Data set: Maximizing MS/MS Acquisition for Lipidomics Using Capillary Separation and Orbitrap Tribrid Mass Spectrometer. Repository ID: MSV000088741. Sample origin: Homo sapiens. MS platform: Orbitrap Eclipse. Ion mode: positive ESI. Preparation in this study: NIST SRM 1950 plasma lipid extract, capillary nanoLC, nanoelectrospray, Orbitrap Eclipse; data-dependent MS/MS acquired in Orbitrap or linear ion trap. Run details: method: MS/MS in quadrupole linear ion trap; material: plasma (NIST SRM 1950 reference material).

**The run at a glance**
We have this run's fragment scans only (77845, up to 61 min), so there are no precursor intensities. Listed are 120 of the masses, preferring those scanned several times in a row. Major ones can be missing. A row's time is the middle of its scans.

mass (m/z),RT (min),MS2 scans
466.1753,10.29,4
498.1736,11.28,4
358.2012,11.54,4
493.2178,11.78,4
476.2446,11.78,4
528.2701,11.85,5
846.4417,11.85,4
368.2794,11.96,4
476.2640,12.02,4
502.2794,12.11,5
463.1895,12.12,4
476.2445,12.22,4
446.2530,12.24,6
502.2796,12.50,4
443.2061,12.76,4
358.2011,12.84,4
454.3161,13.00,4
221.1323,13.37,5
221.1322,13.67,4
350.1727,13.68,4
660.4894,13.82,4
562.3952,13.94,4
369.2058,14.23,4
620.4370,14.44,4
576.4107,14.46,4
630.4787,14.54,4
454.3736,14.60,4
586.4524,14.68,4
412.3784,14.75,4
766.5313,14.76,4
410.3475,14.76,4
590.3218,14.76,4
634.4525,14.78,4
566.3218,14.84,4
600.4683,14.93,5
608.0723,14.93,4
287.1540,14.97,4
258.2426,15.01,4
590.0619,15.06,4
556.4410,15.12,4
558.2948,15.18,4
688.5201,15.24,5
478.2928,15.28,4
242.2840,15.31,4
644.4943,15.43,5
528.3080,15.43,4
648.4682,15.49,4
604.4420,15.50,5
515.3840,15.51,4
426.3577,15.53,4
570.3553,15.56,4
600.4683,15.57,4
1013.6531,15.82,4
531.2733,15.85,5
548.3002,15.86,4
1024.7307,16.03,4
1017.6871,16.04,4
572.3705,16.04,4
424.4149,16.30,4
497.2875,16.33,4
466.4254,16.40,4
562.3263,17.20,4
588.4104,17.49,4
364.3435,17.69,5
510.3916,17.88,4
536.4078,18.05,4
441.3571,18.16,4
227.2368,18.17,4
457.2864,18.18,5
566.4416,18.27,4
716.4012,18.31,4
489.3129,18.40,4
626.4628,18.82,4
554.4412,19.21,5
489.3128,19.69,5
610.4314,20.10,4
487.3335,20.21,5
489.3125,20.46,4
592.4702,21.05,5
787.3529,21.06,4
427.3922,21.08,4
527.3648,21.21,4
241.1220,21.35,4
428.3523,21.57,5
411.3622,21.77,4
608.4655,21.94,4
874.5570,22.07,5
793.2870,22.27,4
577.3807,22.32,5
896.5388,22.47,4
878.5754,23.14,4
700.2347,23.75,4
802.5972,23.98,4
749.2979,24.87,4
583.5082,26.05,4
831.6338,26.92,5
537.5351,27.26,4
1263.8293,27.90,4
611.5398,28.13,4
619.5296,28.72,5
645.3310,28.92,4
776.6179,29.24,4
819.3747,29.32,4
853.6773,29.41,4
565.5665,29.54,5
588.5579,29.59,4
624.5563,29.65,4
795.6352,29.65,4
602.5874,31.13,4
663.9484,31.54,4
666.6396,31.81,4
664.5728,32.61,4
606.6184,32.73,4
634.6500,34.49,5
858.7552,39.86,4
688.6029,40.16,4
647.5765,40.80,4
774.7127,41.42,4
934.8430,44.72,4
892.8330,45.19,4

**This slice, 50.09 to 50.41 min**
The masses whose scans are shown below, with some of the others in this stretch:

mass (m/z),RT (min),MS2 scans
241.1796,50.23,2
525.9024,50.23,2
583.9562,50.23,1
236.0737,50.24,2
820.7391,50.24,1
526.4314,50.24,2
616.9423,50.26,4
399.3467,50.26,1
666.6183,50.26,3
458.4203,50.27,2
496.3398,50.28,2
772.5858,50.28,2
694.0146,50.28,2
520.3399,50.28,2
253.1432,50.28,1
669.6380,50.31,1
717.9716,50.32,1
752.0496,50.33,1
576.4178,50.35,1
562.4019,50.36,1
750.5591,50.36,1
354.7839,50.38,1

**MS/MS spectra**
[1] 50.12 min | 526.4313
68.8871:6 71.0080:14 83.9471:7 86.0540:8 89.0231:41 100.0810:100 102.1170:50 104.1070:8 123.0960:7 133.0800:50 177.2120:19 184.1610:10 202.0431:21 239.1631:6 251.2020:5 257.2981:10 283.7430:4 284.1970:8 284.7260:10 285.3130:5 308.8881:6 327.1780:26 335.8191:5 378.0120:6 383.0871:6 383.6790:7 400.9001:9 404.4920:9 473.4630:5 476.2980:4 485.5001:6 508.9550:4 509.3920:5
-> No confident match or formula.

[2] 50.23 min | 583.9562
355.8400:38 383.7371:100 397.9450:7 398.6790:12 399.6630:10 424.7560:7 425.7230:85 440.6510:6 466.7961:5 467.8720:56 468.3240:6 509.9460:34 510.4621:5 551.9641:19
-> Likely inorganic or metal-containing ion. Estimated probability 0.65.

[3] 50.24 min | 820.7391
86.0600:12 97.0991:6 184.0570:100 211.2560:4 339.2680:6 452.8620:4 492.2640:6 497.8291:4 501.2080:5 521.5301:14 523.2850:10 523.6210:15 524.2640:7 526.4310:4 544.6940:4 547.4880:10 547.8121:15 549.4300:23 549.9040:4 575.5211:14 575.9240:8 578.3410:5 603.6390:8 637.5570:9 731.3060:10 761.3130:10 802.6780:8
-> Best ion formula, uncertain: C51H98NO6+. Much of the strong signal is not assigned to this ion.

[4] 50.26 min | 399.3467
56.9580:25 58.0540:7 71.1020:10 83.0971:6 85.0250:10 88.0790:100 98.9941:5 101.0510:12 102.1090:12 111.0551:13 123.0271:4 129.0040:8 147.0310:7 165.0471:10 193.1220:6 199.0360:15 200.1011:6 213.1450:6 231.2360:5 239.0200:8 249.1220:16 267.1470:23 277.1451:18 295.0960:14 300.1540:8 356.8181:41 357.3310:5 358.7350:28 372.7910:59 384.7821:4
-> Best ion formula, uncertain: C24H47O4+. This scan alone may not settle the call. Much of the strong signal is not assigned to this ion.

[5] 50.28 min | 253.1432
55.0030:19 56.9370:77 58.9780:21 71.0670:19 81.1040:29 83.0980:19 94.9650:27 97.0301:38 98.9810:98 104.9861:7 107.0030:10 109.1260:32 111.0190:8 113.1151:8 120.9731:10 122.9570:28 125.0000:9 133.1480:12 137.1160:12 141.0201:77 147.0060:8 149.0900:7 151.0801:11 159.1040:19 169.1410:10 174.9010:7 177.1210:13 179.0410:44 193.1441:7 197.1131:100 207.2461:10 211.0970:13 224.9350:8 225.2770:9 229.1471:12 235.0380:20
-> Not annotated.

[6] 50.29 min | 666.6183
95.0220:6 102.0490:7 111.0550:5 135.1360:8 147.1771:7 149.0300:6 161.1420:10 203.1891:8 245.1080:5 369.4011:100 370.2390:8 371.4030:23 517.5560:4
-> Composition C45H80NO2+; not identified further. This scan alone may not settle the call. Much of the strong signal is not assigned to this ion.

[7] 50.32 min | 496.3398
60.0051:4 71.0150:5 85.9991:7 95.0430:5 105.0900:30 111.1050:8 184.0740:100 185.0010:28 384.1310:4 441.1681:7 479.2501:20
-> Best ion formula, uncertain: C24H51NO7P+.

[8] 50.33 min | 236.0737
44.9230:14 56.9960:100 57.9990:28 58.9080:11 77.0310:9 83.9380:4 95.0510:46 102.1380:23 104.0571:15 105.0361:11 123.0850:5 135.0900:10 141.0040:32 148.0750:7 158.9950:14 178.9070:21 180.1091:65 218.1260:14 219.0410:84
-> Best ion formula, uncertain: C12H14NO2S+. The call may need more than this one scan.

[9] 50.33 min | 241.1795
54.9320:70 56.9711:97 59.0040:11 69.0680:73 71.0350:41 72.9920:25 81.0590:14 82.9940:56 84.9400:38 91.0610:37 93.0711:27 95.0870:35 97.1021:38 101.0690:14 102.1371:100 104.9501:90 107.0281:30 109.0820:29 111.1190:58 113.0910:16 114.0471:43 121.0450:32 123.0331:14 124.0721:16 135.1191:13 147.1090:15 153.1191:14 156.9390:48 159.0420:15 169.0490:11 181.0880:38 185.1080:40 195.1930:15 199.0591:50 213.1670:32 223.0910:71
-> No confident match or formula.

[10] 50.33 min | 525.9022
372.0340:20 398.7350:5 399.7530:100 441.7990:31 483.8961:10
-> Likely inorganic or metal-containing ion. Estimated probability 0.65.

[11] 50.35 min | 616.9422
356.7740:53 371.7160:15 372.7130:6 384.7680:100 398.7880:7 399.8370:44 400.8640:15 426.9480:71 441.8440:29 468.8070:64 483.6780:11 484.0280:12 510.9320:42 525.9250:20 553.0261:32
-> Likely inorganic or metal-containing ion. Estimated probability 0.65.

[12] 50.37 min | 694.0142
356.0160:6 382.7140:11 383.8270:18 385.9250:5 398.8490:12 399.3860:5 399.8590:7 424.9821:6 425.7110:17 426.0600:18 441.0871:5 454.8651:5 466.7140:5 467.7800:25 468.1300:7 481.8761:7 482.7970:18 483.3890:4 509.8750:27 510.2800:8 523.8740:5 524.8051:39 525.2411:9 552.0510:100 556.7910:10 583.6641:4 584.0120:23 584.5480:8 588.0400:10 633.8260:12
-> Likely inorganic or metal-containing ion. Estimated probability 0.65.

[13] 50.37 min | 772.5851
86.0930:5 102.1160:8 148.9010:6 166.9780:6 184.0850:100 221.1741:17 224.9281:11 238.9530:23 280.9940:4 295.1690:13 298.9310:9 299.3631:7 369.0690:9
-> Best ion formula, uncertain: C43H83NO8P+. Estimated probability 0.56.
Assigned peaks: 295.1690 C20H23O2+; 221.1741 C11H25O4+

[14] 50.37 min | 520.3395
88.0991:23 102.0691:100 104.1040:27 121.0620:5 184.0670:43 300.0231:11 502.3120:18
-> Best ion formula, uncertain: C26H51NO7P+. Much of the strong signal is not assigned to this ion.

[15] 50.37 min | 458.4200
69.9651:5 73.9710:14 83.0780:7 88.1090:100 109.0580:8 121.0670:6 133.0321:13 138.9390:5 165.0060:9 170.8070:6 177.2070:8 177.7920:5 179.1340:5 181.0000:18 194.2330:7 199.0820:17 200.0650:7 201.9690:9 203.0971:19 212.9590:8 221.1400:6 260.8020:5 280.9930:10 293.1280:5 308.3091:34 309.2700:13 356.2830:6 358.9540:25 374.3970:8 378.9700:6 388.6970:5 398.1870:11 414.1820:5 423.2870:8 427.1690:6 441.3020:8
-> Best ion formula, uncertain: C27H56NO4+. Much of the strong signal is not assigned to this ion.

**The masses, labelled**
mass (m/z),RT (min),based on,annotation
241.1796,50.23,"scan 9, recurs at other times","unknown (perhaps background, or a peak's tail)"
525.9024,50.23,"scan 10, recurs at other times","probably an inorganic or metal-containing ion (perhaps background, or a peak's tail)"
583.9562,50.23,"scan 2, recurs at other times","probably an inorganic or metal-containing ion (perhaps background, or a peak's tail)"
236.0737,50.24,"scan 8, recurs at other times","tentatively C12H14NO2S+ (perhaps background, or a peak's tail)"
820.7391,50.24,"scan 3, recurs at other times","tentatively C51H98NO6+ (the spectrum may be mixed) (perhaps background, or a peak's tail)"
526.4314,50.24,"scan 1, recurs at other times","unknown (perhaps background, or a peak's tail)"
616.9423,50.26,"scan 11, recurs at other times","probably an inorganic or metal-containing ion (perhaps background, or a peak's tail)"
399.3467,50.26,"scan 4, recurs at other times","tentatively C24H47O4+ (the spectrum may be mixed) (perhaps background, or a peak's tail)"
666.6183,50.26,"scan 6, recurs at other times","probably C45H80NO2+ (the spectrum may be mixed) (perhaps background, or a peak's tail)"
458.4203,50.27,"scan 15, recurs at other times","tentatively C27H56NO4+ (the spectrum may be mixed) (perhaps background, or a peak's tail)"
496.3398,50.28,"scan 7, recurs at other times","tentatively C24H51NO7P+ (perhaps background, or a peak's tail)"
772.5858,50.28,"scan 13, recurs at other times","tentatively C43H83NO8P+ (perhaps background, or a peak's tail)"
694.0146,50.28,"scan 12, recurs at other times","probably an inorganic or metal-containing ion (perhaps background, or a peak's tail)"
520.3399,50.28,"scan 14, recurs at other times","tentatively C26H51NO7P+ (the spectrum may be mixed) (perhaps background, or a peak's tail)"
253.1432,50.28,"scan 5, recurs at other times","unknown (perhaps background, or a peak's tail)"
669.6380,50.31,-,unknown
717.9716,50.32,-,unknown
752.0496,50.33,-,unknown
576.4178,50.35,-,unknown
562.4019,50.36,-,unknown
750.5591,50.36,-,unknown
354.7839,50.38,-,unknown